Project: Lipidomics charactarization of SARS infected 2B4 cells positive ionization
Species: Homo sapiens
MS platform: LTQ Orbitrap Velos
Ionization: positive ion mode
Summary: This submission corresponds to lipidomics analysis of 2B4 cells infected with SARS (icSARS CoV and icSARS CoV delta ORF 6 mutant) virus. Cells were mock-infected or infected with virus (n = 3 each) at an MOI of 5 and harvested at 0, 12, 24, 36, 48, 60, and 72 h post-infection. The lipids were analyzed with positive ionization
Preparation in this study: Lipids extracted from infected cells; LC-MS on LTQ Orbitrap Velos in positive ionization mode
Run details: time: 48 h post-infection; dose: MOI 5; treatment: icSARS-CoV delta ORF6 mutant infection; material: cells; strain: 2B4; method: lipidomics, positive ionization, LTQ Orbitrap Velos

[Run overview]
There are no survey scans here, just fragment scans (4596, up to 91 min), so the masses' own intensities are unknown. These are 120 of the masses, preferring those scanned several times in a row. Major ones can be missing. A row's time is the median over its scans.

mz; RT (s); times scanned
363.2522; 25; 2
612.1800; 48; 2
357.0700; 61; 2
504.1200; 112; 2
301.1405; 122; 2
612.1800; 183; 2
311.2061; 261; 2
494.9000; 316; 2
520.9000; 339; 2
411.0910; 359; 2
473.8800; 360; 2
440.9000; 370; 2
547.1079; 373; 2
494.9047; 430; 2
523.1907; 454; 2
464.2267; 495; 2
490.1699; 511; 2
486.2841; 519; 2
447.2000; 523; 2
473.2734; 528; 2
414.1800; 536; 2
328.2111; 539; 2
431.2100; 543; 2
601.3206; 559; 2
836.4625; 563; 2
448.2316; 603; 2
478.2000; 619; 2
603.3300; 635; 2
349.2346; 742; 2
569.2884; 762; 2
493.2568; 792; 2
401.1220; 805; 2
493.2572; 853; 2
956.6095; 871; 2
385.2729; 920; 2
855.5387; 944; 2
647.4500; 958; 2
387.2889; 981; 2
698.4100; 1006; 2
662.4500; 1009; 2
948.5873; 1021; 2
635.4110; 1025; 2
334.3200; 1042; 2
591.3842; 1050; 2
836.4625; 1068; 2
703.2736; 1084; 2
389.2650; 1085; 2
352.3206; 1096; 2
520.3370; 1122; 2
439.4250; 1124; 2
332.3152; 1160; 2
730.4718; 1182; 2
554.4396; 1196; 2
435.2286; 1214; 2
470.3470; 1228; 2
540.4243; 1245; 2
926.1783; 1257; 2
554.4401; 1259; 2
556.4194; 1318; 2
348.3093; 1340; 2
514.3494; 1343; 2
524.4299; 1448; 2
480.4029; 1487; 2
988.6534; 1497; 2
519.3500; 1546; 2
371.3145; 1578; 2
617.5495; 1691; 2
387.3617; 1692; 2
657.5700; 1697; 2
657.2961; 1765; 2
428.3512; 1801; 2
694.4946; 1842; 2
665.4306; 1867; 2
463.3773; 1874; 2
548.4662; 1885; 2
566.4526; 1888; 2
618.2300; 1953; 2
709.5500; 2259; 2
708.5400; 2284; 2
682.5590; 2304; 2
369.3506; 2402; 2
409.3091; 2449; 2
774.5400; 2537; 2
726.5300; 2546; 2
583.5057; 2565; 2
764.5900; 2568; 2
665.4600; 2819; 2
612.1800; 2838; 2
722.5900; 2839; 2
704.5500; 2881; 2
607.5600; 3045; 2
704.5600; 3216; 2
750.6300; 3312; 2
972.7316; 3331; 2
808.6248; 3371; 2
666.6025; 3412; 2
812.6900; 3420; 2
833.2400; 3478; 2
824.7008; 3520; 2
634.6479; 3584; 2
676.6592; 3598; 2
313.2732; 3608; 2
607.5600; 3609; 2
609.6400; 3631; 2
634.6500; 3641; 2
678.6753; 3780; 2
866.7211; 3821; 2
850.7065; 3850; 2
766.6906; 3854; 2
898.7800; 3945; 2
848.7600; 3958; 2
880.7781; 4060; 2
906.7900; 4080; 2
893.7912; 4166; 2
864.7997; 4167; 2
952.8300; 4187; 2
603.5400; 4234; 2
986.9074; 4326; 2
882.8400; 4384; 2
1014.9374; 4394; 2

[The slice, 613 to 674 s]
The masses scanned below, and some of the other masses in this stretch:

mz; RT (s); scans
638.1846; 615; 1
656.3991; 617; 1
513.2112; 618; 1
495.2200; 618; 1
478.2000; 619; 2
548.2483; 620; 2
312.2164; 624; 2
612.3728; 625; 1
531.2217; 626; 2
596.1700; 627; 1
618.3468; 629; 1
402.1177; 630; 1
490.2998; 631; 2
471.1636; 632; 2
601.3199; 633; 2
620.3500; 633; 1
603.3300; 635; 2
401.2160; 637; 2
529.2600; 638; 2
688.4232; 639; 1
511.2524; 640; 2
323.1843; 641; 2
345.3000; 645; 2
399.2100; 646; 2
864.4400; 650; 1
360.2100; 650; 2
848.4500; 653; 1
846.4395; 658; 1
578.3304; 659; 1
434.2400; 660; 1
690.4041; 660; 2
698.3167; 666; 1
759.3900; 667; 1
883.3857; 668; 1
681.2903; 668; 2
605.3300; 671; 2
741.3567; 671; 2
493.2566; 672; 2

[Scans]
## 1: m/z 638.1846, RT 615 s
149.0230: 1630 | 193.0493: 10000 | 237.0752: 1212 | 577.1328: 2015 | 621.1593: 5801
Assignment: C32H32NO13+; most likely C32H28O13 as [M+NH4]+. No structure assigned. Confidence 0.73.
Ranked candidates for C32H28O13 [M+NH4]+: O=C1OCCOCCOC(=O)c2ccc(cc2)C(=O)OCCOC(=O)c2ccc(cc2)C(=O)OCCOC(=O)c2ccc1cc2: 0.49; other: 0.51
Fragment ions: 149.0230 C8H5O3+; 193.0493 C10H9O4+; 237.0752 C12H13O5+; 577.1328 C30H25O12+ loss of C2H7NO; 621.1593 C32H29O13+ loss of NH3

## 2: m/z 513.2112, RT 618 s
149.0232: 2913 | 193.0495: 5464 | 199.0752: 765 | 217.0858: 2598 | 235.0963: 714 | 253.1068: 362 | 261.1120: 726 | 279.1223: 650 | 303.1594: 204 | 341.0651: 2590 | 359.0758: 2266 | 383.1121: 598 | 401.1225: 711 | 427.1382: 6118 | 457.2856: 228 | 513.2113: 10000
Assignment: Best ion formula, uncertain: C28H33O9+. Confidence 0.56.
Fragment ions: 149.0232 C8H5O3+; 193.0495 C10H9O4+; 199.0752 C13H11O2+; 217.0858 C13H13O3+; 235.0963 C13H15O4+; 253.1068 C13H17O5+; 261.1120 C15H17O4+; 279.1223 C15H19O5+; 341.0651 C18H13O7+; 359.0758 C18H15O8+; 383.1121 C21H19O7+; 401.1225 C21H21O8+; 427.1382 C23H23O8+ loss of C5H10O; 513.2113 C28H33O9+ precursor

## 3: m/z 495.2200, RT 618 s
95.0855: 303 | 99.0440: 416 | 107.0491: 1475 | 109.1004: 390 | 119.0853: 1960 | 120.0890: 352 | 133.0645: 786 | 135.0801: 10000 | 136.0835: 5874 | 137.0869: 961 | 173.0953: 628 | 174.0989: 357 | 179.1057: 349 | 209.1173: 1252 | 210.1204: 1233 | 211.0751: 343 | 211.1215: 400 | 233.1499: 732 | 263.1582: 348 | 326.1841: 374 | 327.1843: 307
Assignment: Small ions: 119.0853 C9H11+, 107.0491 C7H7O+.

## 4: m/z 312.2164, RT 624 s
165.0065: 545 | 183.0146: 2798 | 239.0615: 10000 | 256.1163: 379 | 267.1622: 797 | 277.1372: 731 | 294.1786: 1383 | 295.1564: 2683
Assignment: Composition C17H30NO4+; not identified further. A better scan would help confirm this. Much of the strong signal is not assigned to this ion.

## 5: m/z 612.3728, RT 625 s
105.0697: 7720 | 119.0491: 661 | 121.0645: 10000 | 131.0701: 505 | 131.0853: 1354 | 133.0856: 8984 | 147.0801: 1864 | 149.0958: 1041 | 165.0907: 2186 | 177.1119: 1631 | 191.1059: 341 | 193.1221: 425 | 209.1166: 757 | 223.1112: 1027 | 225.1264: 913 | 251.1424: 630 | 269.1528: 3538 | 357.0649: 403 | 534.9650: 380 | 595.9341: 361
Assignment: C32H54NO10+; most likely C32H50O10 as [M+NH4]+. No structure assigned. Confidence 0.86.
Ranked candidates for C32H50O10 [M+NH4]+: CC(c1ccccc1)c1ccc(OCCOCCOCCOCCOCCOCCOCCOCCOCCO)cc1 (in silico): 0.09; OCCOCCOCCOCCOCCOCCOCCOCCOCCOc1ccccc1CCc1ccccc1 (in silico): 0.03; other: 0.88
Fragment ions: 105.0697 C8H9+; 119.0491 C8H7O+; 121.0645 C8H9O+; 131.0701 C6H11O3+; 131.0853 C10H11+; 133.0856 C6H13O3+; 147.0801 C10H11O+; 149.0958 C10H13O+; 165.0907 C10H13O2+; 177.1119 C8H17O4+; 193.1221 C12H17O2+; 209.1166 C12H17O3+; 223.1112 C16H15O+; 225.1264 C16H17O+; 251.1424 C18H19O+; 269.1528 C18H21O2+

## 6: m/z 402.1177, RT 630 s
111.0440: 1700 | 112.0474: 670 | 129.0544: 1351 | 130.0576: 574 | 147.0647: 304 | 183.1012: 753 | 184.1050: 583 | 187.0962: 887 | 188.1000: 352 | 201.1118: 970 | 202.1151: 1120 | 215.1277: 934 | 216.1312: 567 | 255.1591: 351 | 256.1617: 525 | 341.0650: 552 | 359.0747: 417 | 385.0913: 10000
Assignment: C20H20NO8+; most likely C20H16O8 as [M+NH4]+. No structure assigned. Confidence 0.83.
Ranked candidates for C20H16O8 [M+NH4]+: O=C1OCCOC(=O)c2ccc(cc2)C(=O)OCCOC(=O)c2ccc1cc2: 0.44; O=C1OCCOC(=O)c2cccc(c2)C(=O)OCCOC(=O)c2cccc1c2: 0.16; other: 0.40
Fragment ions: 111.0440 C6H7O2+; 129.0544 C6H9O3+; 183.1012 C10H15O3+; 341.0650 C18H13O7+ loss of C2H7NO; 359.0747 C18H15O8+ loss of C2H5N; 385.0913 C20H17O8+ loss of NH3

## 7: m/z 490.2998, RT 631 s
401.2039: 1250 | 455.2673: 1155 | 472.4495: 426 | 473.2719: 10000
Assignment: C24H44NO9+; most likely C24H40O9 as [M+NH4]+. No structure assigned. A better scan would help confirm this. Confidence 0.81.
Fragment ions: 401.2039 C19H31NO8+•; 473.2719 C24H41O9+ loss of NH3

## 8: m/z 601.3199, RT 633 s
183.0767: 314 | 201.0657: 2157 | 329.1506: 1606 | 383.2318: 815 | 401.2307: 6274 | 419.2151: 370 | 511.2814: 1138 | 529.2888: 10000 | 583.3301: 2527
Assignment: Composition C30H49O12+; not identified further. A better scan would help confirm this. Much of the strong signal is not assigned to this ion.

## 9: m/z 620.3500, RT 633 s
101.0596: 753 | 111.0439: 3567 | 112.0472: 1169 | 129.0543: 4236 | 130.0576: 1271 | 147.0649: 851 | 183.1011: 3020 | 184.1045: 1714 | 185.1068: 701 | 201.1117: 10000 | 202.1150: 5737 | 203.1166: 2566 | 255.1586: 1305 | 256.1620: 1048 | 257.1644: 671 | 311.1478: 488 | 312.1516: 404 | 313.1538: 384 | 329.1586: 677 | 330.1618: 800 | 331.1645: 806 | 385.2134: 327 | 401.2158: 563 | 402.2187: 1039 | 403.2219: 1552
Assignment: Small ions: 111.0439 C6H7O2+, 101.0596 C5H9O2+.

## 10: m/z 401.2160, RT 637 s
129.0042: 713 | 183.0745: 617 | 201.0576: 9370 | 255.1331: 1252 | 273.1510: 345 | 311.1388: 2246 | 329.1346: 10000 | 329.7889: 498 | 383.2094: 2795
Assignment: Composition C20H33O8+; not identified further. A better scan would help confirm this. Much of the strong signal is not assigned to this ion.

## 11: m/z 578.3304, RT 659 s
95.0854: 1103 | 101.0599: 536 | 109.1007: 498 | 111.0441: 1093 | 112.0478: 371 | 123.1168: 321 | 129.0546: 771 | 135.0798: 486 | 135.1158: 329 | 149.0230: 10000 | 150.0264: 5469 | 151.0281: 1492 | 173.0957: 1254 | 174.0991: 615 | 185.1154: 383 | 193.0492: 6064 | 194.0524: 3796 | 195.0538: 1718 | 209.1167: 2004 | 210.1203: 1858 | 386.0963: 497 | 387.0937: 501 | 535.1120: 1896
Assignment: Best ion formula, uncertain: C31H48NO9+. Confidence 0.65.
Fragment ions: 95.0854 C7H11+; 101.0599 C5H9O2+; 109.1007 C8H13+; 111.0441 C6H7O2+; 129.0546 C6H9O3+; 135.0798 C9H11O+; 149.0230 C8H5O3+; 173.0957 C12H13O+; 193.0492 C10H9O4+; 209.1167 C12H17O3+

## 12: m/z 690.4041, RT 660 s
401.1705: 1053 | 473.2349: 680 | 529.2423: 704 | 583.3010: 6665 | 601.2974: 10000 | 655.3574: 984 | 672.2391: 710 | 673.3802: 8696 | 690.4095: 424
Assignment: Precursor loses NH3 to 673.3802. Ranked ion formulas (unconfirmed): C44H53FN3O3+, score 0.13; C41H54F2N3O4+, score 0.08.

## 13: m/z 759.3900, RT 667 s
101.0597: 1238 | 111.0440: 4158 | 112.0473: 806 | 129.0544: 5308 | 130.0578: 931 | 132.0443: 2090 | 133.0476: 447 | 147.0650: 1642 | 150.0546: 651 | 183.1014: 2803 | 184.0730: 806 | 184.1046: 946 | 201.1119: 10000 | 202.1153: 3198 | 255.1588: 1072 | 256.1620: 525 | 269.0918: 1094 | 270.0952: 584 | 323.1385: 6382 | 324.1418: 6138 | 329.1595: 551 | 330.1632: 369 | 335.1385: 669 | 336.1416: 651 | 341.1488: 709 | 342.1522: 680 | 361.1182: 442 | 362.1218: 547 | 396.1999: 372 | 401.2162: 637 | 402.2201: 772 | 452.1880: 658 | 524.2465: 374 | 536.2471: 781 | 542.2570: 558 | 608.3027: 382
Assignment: Small ions: 129.0544 C6H9O3+, 111.0440 C6H7O2+, 101.0597 C5H9O2+.

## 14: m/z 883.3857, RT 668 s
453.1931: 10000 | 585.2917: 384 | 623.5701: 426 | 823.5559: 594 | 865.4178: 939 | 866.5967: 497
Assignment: Best ion formula, uncertain: C48H60NaO14+. Confidence 0.55.
Fragment ions: 453.1931 C17H34NaO12+

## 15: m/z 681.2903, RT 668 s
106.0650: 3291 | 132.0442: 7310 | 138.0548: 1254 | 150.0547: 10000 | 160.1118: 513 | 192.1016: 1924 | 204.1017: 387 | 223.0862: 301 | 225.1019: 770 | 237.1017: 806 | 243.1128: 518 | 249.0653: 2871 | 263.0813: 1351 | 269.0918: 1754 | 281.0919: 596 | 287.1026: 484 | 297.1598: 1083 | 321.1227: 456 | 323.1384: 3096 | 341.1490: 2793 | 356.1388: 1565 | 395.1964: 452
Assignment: Best ion formula, uncertain: C38H41N4O8+. Confidence 0.53.
Fragment ions: 106.0650 C7H8N+; 132.0442 C8H6NO+; 138.0548 C7H8NO2+; 150.0547 C8H8NO2+; 160.1118 C11H14N+; 192.1016 C11H14NO2+; 225.1019 C14H13N2O+; 237.1017 C15H13N2O+; 243.1128 C14H15N2O2+; 249.0653 C15H9N2O2+; 263.0813 C16H11N2O2+; 269.0918 C15H13N2O3+; 281.0919 C16H13N2O3+; 287.1026 C15H15N2O4+; 297.1598 C18H21N2O2+; 321.1227 C19H17N2O3+; 323.1384 C19H19N2O3+; 341.1490 C19H21N2O4+; 356.1388 C22H18N3O2+; 395.1964 C23H27N2O4+

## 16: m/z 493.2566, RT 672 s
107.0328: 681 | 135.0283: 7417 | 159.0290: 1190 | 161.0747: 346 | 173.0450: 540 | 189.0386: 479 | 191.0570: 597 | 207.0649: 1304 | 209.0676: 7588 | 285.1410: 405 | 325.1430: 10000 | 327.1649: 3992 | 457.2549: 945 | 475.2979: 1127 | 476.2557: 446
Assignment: C30H37O6+; most likely C30H36O6 as [M+H]+. No structure assigned. A better scan would help confirm this. Confidence 0.87.
Ranked candidates for C30H36O6 [M+H]+: C=C(C)c1ccc(OCC(O)COc2ccc(C(C)(C)c3ccc(OCC(O)CO)cc3)cc2)cc1 (in silico): 0.16; other: 0.84
Fragment ions: 107.0328 C3H7O4+; 135.0283 C4H7O5+; 159.0290 C6H7O5+; 173.0450 C7H9O5+; 189.0386 C7H9O6+; 207.0649 C11H11O4+; 325.1430 C20H21O4+

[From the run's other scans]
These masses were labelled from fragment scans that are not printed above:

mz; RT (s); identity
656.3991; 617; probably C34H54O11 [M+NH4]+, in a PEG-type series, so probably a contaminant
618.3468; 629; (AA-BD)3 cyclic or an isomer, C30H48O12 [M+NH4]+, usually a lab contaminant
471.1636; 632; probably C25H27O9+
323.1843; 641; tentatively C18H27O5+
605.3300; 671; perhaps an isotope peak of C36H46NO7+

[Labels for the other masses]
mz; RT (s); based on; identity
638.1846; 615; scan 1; probably C32H28O13 [M+NH4]+
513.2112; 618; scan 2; tentatively C28H33O9+
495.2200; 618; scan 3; unknown
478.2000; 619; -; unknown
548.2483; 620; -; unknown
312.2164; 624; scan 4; probably C17H30NO4+ (the spectrum may be mixed)
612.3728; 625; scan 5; probably C32H50O10 [M+NH4]+
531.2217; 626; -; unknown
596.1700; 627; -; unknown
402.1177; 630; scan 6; probably C20H16O8 [M+NH4]+
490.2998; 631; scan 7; probably C24H40O9 [M+NH4]+
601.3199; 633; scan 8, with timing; probably [M+H]+ of the molecule that gives 618.3468 ((AA-BD)3 cyclic or an isomer), usually a lab contaminant
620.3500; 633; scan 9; unknown
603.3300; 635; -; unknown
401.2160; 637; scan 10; probably C20H33O8+ (the spectrum may be mixed)
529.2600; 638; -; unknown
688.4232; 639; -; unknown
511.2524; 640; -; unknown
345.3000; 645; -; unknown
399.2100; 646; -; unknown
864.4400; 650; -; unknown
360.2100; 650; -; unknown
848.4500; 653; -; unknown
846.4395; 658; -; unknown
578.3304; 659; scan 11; tentatively C31H48NO9+
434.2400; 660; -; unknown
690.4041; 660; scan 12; unknown
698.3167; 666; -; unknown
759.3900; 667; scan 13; unknown
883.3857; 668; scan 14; tentatively C48H60NaO14+
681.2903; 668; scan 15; tentatively C38H41N4O8+
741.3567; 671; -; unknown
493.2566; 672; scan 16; probably C30H36O6 [M+H]+

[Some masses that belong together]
- At 629 s, 2 masses probably come from one molecule, (AA-BD)3 cyclic or an isomer (C30H48O12), usually a lab contaminant: 618.3468 [M+NH4]+ and 601.3199 [M+H]+.